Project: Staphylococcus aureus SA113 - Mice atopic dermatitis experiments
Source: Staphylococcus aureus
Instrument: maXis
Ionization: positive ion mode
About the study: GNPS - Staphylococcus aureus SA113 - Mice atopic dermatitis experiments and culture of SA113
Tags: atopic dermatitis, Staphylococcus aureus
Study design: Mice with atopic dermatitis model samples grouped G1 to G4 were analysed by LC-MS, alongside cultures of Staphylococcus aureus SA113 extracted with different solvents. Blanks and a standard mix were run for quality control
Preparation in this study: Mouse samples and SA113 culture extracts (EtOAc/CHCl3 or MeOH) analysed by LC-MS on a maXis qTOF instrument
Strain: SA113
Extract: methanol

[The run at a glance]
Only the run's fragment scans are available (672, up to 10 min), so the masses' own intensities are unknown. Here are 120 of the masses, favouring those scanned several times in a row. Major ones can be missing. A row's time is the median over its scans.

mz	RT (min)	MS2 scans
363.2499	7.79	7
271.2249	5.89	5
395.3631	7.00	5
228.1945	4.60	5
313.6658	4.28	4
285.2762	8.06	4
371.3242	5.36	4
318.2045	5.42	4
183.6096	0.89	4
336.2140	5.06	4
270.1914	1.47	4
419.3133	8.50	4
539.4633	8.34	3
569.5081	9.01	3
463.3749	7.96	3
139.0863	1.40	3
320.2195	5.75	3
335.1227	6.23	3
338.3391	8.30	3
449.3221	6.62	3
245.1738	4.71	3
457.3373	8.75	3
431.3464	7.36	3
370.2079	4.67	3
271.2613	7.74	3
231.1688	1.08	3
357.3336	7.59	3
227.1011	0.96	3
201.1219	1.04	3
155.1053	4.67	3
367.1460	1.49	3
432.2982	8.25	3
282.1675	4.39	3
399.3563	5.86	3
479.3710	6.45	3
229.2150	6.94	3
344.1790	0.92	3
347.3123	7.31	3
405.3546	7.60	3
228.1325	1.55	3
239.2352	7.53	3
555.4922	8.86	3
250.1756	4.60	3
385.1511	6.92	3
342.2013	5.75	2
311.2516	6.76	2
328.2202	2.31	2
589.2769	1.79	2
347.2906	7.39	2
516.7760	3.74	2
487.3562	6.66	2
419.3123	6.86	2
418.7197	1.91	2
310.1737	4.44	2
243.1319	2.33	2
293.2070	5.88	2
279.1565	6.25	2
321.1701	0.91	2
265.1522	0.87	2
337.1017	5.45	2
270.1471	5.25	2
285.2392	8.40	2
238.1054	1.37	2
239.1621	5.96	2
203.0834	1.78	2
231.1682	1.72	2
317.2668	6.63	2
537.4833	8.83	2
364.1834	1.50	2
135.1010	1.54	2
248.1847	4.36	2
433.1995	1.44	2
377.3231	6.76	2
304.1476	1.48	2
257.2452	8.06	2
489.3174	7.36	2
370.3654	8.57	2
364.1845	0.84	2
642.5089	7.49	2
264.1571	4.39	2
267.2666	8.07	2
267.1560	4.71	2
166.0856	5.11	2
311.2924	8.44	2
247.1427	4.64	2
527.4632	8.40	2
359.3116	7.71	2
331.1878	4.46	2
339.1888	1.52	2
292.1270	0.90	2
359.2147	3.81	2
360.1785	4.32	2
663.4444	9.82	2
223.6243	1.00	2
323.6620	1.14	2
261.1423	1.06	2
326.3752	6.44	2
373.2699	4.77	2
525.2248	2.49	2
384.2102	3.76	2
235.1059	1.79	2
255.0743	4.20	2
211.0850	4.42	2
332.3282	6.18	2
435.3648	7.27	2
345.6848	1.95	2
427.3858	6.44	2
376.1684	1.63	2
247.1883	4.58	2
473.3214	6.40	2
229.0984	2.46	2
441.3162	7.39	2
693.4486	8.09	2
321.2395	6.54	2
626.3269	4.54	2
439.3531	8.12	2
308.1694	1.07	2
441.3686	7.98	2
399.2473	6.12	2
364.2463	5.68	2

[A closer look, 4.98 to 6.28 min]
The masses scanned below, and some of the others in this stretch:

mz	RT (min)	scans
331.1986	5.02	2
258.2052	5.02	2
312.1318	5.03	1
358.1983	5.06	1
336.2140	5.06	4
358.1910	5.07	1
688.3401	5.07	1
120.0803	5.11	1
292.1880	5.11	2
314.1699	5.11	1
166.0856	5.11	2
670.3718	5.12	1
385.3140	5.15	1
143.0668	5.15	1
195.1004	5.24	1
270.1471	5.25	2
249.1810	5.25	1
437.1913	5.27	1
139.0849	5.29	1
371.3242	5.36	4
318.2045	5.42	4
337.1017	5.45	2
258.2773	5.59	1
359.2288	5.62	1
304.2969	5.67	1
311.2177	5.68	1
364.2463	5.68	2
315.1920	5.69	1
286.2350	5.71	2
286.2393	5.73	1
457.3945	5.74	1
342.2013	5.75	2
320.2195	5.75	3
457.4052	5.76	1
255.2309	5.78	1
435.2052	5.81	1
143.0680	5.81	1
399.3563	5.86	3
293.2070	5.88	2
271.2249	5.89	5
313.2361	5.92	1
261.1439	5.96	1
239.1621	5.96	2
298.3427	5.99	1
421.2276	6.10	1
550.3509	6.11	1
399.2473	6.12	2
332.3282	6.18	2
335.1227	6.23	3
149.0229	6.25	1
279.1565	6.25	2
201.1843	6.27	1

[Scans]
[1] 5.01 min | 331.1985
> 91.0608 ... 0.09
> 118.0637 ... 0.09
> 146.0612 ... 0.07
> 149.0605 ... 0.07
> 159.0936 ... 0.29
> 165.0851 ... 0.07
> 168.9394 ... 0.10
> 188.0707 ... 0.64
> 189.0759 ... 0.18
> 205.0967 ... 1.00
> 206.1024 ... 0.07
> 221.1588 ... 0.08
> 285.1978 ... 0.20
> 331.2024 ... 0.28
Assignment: [M+H]+ of C19H26N2O3; probably Trp-C8:0, CCCCCCCC(=O)NC(Cc1c[nH]c2ccccc12)C(=O)O or a near isomer. Confidence 0.75.
Assigned peaks: 118.0637 = C8H8N+ | 146.0612 = C9H8NO+ | 149.0605 = C9H9O2+ | 159.0936 = C10H11N2+ | 188.0707 = C11H10NO2+ | 205.0967 = C11H13N2O2+ | 285.1978 = C18H25N2O+ (CH2O2 lost) | 331.2024 = C19H27N2O3+ (precursor)
Possible structures for C19H26N2O3 [M+H]+ (probability): Trp-C8:0, CCCCCCCC(=O)NC(Cc1c[nH]c2ccccc12)C(=O)O, p=0.43 | CCC(CC(=O)NC(Cc1c[nH]c2ccccc12)C(=O)O)C(C)C, p=0.05 | 3-(1H-indol-3-yl)-2-(2-propylpentanoylamino)propanoic acid, CCCC(CCC)C(=O)NC(Cc1c[nH]c2ccccc12)C(=O)O, p=0.03 | something else, p=0.49

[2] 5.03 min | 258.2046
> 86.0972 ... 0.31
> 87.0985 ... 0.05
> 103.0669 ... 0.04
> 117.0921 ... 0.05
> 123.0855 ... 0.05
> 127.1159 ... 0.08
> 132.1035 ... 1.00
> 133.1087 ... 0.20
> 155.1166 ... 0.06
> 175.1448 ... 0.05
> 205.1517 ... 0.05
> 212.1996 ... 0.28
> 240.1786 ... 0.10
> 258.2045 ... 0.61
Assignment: Ion C14H28NO3+, likely [M+H]+ of C14H27NO3; structure open. This scan alone may not settle the call. Confidence 0.92.
Assigned peaks: 86.0972 = C5H12N+ | 117.0921 = C6H13O2+ | 132.1035 = C6H14NO2+ | 212.1996 = C13H26NO+ (CH2O2 lost) | 258.2045 = C14H28NO3+ (precursor)

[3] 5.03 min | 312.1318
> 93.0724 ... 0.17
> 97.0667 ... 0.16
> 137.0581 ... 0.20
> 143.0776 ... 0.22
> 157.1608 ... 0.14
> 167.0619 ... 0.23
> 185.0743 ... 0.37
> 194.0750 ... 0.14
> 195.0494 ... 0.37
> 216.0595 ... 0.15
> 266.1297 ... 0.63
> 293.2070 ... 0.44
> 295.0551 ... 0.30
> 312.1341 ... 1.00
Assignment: Ion C17H18N3O3+, likely [M+H]+ of C17H17N3O3; structure open.

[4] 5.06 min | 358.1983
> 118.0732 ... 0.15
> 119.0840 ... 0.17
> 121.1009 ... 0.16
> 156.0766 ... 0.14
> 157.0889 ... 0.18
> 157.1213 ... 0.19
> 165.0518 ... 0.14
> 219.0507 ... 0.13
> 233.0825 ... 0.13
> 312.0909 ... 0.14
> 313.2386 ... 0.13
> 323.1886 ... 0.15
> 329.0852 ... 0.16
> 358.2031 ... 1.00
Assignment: [M+Na]+ of C19H29NO4, probably C10:0 N-Acyl Tyrosine, CCCCCCCCCC(=O)NC(Cc1ccc(O)cc1)C(=O)O. Confidence 0.71. Class: Carboxylic acids and derivatives. Another ion of the same compound would help confirm this.
Assigned peaks: 121.1009 = C9H13+ | 157.1213 = C9H17O2+ | 165.0518 = C7H10NaO3+ | 233.0825 = C13H13O4+ | 358.2031 = C19H29NNaO4+ (precursor)

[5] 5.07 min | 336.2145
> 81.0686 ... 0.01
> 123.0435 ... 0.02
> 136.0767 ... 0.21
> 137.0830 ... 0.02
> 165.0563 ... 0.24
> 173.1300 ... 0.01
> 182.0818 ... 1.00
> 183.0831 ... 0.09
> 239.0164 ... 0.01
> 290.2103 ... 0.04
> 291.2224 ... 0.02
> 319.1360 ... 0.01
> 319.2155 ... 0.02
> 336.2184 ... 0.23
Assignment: Elutes with scan 4, and together they fit one molecule, C19H29NO4, as [M+Na]+ there and [M+H]+ here. Formula C19H29NO4, ion [M+H]+. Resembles C10:0 N-Acyl Tyrosine (C(c1ccc(O)cc1)C(NC(=O)CCCCCCCCC)C(=O)O) but not peak for peak; possibly an isomer.
Assigned peaks: 81.0686 = C6H9+ | 123.0435 = C7H7O2+ | 136.0767 = C8H10NO+ | 165.0563 = C9H9O3+ | 182.0818 = C9H12NO3+ | 290.2103 = C18H28NO2+ (CH2O2 lost) | 336.2184 = C19H30NO4+ (precursor)

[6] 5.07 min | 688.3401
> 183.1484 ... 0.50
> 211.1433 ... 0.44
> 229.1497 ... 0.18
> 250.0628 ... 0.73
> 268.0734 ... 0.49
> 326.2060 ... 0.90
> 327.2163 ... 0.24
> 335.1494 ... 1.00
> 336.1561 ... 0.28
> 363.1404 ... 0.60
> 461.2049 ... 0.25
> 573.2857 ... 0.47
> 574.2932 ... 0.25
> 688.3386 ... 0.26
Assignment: Tentative composition C36H46N7O7+. Confidence 0.51.
Assigned peaks: 250.0628 = C14H8N3O2+ | 268.0734 = C14H10N3O3+

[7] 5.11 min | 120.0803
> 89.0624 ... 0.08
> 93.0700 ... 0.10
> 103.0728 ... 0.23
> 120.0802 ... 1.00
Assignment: Ion formula C8H10N+; adduct and structure open. Possibly formed in the source.

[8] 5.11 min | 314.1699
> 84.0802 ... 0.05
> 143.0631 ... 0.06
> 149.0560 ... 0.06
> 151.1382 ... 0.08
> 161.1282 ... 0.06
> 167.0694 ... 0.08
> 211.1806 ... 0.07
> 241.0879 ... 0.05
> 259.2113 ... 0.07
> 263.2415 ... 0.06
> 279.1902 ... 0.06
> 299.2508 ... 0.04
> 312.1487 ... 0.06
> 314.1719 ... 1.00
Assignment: Ion formula C17H25NNaO3+; adduct and structure open. Another ion of the same compound would help confirm this.

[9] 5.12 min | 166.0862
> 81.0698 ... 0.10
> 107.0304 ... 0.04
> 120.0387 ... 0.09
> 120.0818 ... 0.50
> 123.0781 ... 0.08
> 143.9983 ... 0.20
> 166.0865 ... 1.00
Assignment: Ion C9H12NO2+, likely [M+H]+ of C9H11NO2; structure open. Confidence 0.95.
Assigned peaks: 81.0698 = C6H9+ (C3H3NO2 lost) | 120.0818 = C8H10N+ (CH2O2 lost) | 166.0865 = C9H12NO2+ (precursor)
Possible structures for C9H11NO2 [M+H]+ (probability): Phenylalanine, NC(Cc1ccccc1)C(=O)O, p=0.17 | something else, p=0.83

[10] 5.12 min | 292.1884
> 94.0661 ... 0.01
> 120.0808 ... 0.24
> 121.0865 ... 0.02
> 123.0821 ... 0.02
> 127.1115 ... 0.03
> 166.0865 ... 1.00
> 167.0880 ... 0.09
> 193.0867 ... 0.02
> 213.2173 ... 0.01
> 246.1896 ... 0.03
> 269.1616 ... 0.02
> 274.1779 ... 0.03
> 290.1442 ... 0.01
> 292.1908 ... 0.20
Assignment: Level 3: C17H25NO3 | [M+H]+ | Phe-C8:0 or isomer | CCCCCCCC(=O)NC(Cc1ccccc1)C(=O)O.
Assigned peaks: 120.0808 = C8H10N+ | 127.1115 = C8H15O+ | 166.0865 = C9H12NO2+ | 292.1908 = C17H26NO3+ (precursor)

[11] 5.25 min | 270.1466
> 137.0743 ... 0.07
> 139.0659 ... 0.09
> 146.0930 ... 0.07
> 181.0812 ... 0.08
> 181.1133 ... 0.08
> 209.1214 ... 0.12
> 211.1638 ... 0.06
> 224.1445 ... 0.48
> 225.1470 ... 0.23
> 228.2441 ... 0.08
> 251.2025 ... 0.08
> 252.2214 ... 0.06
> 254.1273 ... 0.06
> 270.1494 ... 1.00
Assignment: Tentative composition C17H20NO2+.

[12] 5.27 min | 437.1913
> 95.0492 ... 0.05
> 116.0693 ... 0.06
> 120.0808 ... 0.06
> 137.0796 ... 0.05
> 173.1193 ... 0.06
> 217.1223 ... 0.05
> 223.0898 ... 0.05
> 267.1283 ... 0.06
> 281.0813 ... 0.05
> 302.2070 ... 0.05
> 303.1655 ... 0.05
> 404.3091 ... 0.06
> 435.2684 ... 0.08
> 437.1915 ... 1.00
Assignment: Fragments with one fitting formula: 116.0693 C5H10NO2+.

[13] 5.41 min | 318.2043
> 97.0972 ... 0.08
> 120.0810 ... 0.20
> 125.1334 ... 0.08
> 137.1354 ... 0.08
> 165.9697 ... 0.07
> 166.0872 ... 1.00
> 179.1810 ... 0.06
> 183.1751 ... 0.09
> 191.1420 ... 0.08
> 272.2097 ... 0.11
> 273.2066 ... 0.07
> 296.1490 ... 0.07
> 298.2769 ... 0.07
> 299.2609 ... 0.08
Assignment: Ion formula C19H28NO3+; adduct and structure open. Confidence 0.99. Class: Carboxylic acids and derivatives.
Assigned peaks: 120.0810 = C8H10N+ | 125.1334 = C9H17+ | 166.0872 = C9H12NO2+ | 179.1810 = C13H23+ | 183.1751 = C12H23O+ | 191.1420 = C13H19O+

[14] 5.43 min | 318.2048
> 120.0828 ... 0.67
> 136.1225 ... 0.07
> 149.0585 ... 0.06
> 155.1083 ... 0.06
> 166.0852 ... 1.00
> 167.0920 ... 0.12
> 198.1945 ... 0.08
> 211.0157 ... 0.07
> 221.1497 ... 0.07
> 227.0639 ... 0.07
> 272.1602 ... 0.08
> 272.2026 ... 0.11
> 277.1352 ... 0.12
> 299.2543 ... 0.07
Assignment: Ion formula C19H28NO3+; adduct and structure open. Confidence 0.97.
Assigned peaks: 149.0585 = C9H9O2+ | 155.1083 = C9H15O2+ | 166.0852 = C9H12NO2+ | 272.2026 = C18H26NO+ (CH2O2 lost)

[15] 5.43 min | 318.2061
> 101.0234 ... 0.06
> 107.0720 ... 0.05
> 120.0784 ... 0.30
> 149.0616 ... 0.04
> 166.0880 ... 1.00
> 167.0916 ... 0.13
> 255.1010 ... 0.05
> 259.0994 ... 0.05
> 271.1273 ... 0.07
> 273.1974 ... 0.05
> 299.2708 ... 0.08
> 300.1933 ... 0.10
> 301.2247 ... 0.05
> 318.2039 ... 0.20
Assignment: Ion formula C19H28NO3+; adduct and structure open. Confidence 0.91. Class: Carboxylic acids and derivatives.
Assigned peaks: 101.0234 = C4H5O3+ | 107.0720 = C4H11O3+ | 149.0616 = C9H9O2+ | 166.0880 = C9H12NO2+ | 318.2039 = C19H28NO3+ (precursor)

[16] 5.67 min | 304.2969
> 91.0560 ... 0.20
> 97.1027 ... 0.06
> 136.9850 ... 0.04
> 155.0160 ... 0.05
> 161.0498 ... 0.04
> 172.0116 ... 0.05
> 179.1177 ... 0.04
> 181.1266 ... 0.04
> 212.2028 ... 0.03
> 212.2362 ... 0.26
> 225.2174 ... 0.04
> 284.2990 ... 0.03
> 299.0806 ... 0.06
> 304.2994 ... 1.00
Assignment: Ion formula C21H38N+; adduct and structure open. Confidence 0.92. Class: Benzene and substituted derivatives.
Assigned peaks: 91.0560 = C7H7+ | 97.1027 = C7H13+ | 212.2362 = C14H30N+ (C7H8 lost) | 304.2994 = C21H38N+ (precursor)

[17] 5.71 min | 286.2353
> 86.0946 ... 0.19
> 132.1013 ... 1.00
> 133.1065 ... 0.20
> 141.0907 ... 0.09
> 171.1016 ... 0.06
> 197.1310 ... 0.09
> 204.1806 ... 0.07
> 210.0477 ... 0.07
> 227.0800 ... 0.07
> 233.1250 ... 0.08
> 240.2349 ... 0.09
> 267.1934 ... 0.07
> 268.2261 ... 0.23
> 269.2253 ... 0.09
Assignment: Ion C16H32NO3+, likely [M+H]+ of C16H31NO3; structure open. Confidence 0.91. Class: Carboxylic acids and derivatives.
Assigned peaks: 132.1013 = C6H14NO2+ | 141.0907 = C8H13O2+ | 171.1016 = C9H15O3+ | 240.2349 = C15H30NO+ (CH2O2 lost) | 268.2261 = C16H30NO2+ (H2O lost)
Possible structures for C16H31NO3 [M+H]+ (probability): Leu-C10:0, CCCCCCCCCC(=O)NC(CC(C)C)C(=O)O, p=0.06 | 2-(decanoylamino)-3-methylpentanoic acid, CCCCCCCCCC(=O)NC(C(=O)O)C(C)CC (in silico), p=0.05 | something else, p=0.89

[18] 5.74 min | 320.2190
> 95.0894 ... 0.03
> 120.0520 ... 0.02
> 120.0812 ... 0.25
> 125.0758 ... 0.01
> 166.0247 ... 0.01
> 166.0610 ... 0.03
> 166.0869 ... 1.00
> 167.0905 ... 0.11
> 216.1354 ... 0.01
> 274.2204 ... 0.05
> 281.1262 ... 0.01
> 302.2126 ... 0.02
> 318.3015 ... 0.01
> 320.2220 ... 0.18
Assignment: [M+H]+ of C19H29NO3, probably Phe-C10:0, CCCCCCCCCC(=O)NC(Cc1ccccc1)C(=O)O. Confidence 0.75.
Assigned peaks: 120.0812 = C8H10N+ phenylalanine immonium | 166.0869 = C9H12NO2+ (*NC(Cc1ccccc1)C(=O)O) | 320.2220 = C19H30NO3+ (precursor)
Possible structures for C19H29NO3 [M+H]+ (probability): Phe-C10:0, CCCCCCCCCC(=O)NC(Cc1ccccc1)C(=O)O, p=0.75 | something else, p=0.25

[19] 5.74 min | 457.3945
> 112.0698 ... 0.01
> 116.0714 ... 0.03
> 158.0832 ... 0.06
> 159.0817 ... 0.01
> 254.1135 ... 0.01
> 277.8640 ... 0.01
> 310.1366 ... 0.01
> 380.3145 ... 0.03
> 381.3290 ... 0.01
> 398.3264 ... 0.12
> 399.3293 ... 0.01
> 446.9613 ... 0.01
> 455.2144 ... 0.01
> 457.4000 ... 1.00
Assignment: Formula candidates: C26H53N2O4+ 0.55. If right, neutral C26H52N2O4, [M+H]+. Under C26H53N2O4+: assigned product ions: 398.3264 C23H44NO4+, 380.3145 C23H42NO3+, 159.0817 C11H11O+, 158.0832 C7H12NO3+, 116.0714 C5H10NO2+. Losses from the precursor: C3H9N to 398.3264.

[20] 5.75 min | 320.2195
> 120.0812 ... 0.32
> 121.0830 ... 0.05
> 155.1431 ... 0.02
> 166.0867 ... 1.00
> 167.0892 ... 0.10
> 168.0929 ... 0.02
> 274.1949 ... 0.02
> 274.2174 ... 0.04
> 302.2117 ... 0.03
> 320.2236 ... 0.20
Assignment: [M+H]+ of Phe-C10:0 (C19H29NO3); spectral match. c1ccc(CC(NC(=O)CCCCCCCCC)C(=O)O)cc1.
Assigned peaks: 120.0812 = C8H10N+ phenylalanine immonium | 155.1431 = C10H19O+ (*C(=O)CCCCCCCCC) | 166.0867 = C9H12NO2+ (*NC(Cc1ccccc1)C(=O)O) | 274.2174 = C18H28NO+ (CH2O2 lost) | 302.2117 = C19H28NO2+ (H2O lost) | 320.2236 = C19H30NO3+ (precursor)

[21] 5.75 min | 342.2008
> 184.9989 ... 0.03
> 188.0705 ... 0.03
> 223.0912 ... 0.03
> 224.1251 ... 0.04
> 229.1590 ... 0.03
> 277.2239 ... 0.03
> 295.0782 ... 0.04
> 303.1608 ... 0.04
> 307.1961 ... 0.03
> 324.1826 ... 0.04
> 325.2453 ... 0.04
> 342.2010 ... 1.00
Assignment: Appears at about the same time as scan 18, and together they fit one molecule, C19H29NO3, as [M+H]+ there and [M+Na]+ here. That would make the ion C19H29NNaO3+.

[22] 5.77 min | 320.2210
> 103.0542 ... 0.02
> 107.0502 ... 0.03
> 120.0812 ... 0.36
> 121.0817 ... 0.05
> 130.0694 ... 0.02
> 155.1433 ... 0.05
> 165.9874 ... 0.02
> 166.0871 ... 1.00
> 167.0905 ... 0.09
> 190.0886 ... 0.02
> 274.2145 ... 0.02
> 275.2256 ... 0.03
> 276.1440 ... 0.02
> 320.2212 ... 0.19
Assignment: C19H29NO3, [M+H]+: Phe-C10:0 or an isomer (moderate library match). CCCCCCCCCC(=O)NC(Cc1ccccc1)C(=O)O.
Assigned peaks: 103.0542 = C8H7+ | 120.0812 = C8H10N+ | 155.1433 = C10H19O+ | 166.0871 = C9H12NO2+ | 274.2145 = C18H28NO+ (CH2O2 lost) | 320.2212 = C19H30NO3+ (precursor)

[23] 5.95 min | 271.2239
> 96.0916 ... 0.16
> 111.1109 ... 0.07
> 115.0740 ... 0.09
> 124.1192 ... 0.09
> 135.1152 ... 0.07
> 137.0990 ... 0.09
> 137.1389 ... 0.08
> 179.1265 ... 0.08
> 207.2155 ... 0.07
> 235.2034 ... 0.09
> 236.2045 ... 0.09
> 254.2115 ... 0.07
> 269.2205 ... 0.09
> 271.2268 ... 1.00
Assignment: Tentative composition C16H31O3+. This scan alone may not settle the call.

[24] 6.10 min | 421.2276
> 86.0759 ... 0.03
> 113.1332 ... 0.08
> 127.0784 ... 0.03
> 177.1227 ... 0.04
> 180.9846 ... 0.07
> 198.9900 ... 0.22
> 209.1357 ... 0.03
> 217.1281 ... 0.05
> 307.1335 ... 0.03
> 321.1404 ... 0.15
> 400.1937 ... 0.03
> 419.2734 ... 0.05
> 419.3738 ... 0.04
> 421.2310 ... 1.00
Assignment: Ion formula C18H39NaO7P+; adduct and structure open. Another ion of the same compound would help confirm this.

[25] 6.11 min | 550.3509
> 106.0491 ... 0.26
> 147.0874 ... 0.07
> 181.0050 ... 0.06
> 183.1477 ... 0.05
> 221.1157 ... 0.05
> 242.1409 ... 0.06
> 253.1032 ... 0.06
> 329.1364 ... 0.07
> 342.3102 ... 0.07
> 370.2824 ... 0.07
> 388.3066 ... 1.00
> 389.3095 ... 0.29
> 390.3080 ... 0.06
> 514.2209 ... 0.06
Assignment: Losses from the precursor: C6H10O5 to 388.3066. Fragments with one fitting formula: 106.0491 C3H8NO3+.

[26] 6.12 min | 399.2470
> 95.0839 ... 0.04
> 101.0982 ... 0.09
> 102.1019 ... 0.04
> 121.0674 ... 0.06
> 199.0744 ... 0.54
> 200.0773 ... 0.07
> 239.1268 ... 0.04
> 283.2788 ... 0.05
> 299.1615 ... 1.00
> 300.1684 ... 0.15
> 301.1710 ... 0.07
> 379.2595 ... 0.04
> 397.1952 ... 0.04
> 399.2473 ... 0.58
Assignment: [M+H]+ of C18H39O7P, probably Tri(butoxyethyl)phosphate, CCCCOCCOP(=O)(OCCOCCCC)OCCOCCCC. Confidence 0.87.
Assigned peaks: 299.1615 = C12H28O6P+ (*OP(=O)(OCCOCCCC)OCCOCCCC) | 399.2473 = C18H40O7P+ (precursor)
Possible structures for C18H39O7P [M+H]+ (probability): Tri(butoxyethyl)phosphate, CCCCOCCOP(=O)(OCCOCCCC)OCCOCCCC, p=0.87 | tris[2-(2-methylpropoxy)ethyl] phosphate, CC(C)COCCOP(=O)(OCCOCC(C)C)OCCOCC(C)C, p=0.03 | something else, p=0.10

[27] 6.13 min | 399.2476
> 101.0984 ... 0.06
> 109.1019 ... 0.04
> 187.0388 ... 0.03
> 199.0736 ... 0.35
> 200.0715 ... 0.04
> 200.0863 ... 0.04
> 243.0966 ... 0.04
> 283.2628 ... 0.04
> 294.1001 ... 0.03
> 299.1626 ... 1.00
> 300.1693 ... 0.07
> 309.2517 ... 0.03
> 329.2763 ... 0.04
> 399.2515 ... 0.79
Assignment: Tentatively Tri(butoxyethyl)phosphate, CCCCOCCOP(=O)(OCCOCCCC)OCCOCCCC (C18H39O7P, [M+H]+). Confidence 0.58.
Assigned peaks: 199.0736 = C6H16O5P+ | 299.1626 = C12H28O6P+ | 399.2515 = C18H40O7P+ (precursor)
Possible structures for C18H39O7P [M+H]+ (probability): Tri(butoxyethyl)phosphate, CCCCOCCOP(=O)(OCCOCCCC)OCCOCCCC, p=0.68 | tris[1-(2-methylpropoxy)ethyl] phosphate, CC(C)COC(C)OP(=O)(OC(C)OCC(C)C)OC(C)OCC(C)C, p=0.10 | something else, p=0.22

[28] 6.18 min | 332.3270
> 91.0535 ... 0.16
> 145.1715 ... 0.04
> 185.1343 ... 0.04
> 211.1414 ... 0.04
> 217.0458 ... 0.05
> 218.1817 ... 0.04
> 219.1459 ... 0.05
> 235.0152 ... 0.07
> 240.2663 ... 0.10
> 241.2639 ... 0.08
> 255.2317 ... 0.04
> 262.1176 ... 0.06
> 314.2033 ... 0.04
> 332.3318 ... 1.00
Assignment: Tentatively Benzyl-dimethyl-tetradecylammonium, CCCCCCCCCCCCCC[N+](C)(C)Cc1ccccc1 or a related isomer (C23H42N, [M]+).

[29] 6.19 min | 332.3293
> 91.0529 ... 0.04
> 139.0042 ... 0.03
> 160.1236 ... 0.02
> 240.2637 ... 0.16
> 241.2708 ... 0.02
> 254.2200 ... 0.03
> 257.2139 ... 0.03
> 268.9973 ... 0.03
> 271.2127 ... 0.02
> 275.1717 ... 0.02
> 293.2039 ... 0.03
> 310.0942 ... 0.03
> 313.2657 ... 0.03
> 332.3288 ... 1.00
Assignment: Ion formula C23H42N+; adduct and structure open.

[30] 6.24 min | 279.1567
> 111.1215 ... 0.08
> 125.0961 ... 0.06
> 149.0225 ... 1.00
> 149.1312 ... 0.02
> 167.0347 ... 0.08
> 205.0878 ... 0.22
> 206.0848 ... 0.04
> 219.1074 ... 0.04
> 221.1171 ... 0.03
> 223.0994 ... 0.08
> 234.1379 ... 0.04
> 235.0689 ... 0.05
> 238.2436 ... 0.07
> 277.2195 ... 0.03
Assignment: Ion C16H23O4+, likely [M+H]+ of C16H22O4; structure open. Confidence 0.94.
Assigned peaks: 125.0961 = C8H13O+ | 149.0225 = C8H5O3+ | 167.0347 = C8H7O4+ | 205.0878 = C12H13O3+ (C4H10O lost)

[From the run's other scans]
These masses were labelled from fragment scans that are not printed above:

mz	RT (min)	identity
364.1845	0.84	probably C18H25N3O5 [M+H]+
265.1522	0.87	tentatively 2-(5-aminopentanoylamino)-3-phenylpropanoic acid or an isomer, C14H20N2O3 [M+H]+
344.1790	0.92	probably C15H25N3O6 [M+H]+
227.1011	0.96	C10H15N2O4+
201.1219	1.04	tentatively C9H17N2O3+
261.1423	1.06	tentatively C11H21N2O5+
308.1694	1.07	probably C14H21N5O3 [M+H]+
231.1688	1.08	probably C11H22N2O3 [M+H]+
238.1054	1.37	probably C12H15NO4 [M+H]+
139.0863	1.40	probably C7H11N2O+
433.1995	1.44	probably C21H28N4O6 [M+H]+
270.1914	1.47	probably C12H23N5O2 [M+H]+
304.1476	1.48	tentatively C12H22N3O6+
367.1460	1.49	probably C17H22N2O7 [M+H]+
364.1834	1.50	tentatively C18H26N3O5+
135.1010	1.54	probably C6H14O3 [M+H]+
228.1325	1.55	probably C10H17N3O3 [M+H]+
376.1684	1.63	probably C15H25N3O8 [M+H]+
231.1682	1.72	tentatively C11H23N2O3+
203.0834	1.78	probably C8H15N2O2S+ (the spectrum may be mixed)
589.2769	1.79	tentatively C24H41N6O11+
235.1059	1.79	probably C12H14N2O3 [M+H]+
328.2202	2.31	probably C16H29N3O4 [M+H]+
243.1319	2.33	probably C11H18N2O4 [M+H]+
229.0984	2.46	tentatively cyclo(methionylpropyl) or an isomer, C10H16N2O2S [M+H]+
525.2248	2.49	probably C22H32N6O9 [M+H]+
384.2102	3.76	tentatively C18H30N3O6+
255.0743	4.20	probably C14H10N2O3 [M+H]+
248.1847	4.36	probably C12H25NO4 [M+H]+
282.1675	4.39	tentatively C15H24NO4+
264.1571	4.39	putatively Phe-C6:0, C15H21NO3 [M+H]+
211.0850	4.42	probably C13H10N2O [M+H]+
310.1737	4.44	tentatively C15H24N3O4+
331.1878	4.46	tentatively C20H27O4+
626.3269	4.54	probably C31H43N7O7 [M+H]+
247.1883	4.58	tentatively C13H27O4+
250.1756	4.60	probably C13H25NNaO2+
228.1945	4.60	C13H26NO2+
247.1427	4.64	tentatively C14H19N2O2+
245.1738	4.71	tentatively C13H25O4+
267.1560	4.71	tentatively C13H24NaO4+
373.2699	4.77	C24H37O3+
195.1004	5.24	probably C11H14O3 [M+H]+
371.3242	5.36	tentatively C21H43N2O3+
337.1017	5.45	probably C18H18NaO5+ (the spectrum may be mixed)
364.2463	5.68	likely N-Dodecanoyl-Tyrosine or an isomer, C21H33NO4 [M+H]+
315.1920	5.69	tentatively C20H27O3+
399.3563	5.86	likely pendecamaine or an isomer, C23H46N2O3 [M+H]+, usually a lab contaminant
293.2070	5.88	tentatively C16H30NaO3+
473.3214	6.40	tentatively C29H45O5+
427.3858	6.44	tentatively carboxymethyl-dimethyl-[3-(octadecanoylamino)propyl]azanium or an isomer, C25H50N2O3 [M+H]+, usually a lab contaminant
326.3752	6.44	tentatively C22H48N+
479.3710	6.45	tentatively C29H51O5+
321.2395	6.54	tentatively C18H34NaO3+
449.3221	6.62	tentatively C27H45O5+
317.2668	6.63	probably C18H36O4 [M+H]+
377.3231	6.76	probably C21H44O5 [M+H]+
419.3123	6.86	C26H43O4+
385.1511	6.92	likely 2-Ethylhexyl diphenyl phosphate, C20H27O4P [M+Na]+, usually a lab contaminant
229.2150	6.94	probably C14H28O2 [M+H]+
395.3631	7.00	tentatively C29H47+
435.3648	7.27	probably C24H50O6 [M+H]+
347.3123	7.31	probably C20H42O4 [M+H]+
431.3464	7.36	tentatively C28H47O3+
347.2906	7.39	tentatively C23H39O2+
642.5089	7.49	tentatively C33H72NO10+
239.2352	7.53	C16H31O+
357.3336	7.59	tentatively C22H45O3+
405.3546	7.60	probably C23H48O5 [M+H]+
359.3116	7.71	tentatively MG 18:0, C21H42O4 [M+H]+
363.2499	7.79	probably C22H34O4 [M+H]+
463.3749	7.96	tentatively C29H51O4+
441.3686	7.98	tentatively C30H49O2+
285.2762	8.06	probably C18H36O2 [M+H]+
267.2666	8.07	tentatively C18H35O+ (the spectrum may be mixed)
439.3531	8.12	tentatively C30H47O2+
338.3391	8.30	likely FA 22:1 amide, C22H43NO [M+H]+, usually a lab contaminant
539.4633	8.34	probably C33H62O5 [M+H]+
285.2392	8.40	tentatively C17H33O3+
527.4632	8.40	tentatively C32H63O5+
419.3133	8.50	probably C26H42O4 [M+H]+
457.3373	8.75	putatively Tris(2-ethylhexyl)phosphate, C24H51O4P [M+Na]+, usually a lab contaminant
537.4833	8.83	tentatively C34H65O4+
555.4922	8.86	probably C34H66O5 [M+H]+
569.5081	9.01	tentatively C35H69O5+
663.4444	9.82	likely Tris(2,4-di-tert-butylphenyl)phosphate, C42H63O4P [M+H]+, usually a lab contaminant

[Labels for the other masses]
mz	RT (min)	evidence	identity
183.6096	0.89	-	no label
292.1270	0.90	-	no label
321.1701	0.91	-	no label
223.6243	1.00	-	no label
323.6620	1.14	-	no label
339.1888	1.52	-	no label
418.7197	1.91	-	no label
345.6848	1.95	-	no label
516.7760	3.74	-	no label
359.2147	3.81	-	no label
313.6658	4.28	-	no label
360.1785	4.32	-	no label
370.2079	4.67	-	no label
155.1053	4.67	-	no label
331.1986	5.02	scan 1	likely Trp-C8:0 or an isomer, C19H26N2O3 [M+H]+
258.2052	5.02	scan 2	probably C14H27NO3 [M+H]+
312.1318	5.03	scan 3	probably C17H17N3O3 [M+H]+
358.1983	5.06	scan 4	likely C10:0 N-Acyl Tyrosine, C19H29NO4 [M+Na]+
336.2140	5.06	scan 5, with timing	probably [M+H]+ of the molecule that gives 358.1983 (likely C10:0 N-Acyl Tyrosine)
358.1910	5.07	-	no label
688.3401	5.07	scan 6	tentatively C36H46N7O7+
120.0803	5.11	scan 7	probably C8H10N+
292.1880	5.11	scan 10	tentatively Phe-C8:0 or an isomer, C17H25NO3 [M+H]+
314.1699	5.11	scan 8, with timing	probably [M+Na]+ of the molecule that gives 292.1880 (tentatively Phe-C8:0 or an isomer)
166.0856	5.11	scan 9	probably C9H11NO2 [M+H]+
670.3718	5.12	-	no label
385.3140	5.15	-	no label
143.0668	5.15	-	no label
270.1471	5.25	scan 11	tentatively C17H20NO2+
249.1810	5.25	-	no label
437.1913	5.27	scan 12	no label
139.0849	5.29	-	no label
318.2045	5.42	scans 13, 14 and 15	C19H28NO3+
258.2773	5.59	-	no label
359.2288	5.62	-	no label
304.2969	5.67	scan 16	C21H38N+
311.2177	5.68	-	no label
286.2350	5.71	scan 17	probably C16H31NO3 [M+H]+
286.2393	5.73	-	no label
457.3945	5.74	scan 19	no label
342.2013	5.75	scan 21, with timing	probably [M+Na]+ of the molecule that gives 320.2195 (likely Phe-C10:0)
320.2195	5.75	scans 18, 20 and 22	likely Phe-C10:0, C19H29NO3 [M+H]+
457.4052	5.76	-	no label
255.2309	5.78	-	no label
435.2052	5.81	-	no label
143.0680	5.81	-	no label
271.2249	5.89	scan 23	tentatively C16H31O3+
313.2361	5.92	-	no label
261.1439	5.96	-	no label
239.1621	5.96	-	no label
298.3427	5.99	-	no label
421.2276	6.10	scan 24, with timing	probably [M+Na]+ of the molecule that gives 399.2473 (likely Tri(butoxyethyl)phosphate), usually a lab contaminant
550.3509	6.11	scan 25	no label
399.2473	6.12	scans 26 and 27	likely Tri(butoxyethyl)phosphate, C18H39O7P [M+H]+, usually a lab contaminant
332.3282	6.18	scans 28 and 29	tentatively Benzyl-dimethyl-tetradecylammonium or an isomer, C23H42N [M]+, usually a lab contaminant
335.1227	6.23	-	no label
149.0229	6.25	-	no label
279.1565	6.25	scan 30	probably C16H22O4 [M+H]+
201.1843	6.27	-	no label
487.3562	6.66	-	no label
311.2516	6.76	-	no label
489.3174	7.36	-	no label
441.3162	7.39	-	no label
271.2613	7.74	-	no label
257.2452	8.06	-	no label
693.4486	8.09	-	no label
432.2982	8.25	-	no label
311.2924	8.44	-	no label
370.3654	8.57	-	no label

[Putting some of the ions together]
- At 5.06 min, 2 masses probably come from one molecule, likely C10:0 N-Acyl Tyrosine (C19H29NO4): 358.1983 [M+Na]+ and 336.2140 [M+H]+.
- At 5.11 min, 2 masses probably come from one molecule, tentatively Phe-C8:0 or an isomer (C17H25NO3): 292.1880 [M+H]+ and 314.1699 [M+Na]+.
- At 5.75 min, 2 masses probably come from one molecule, likely Phe-C10:0 (C19H29NO3): 320.2195 [M+H]+ and 342.2013 [M+Na]+.
- At 6.12 min, 2 masses probably come from one molecule, likely Tri(butoxyethyl)phosphate (C18H39O7P), usually a lab contaminant: 399.2473 [M+H]+ and 421.2276 [M+Na]+.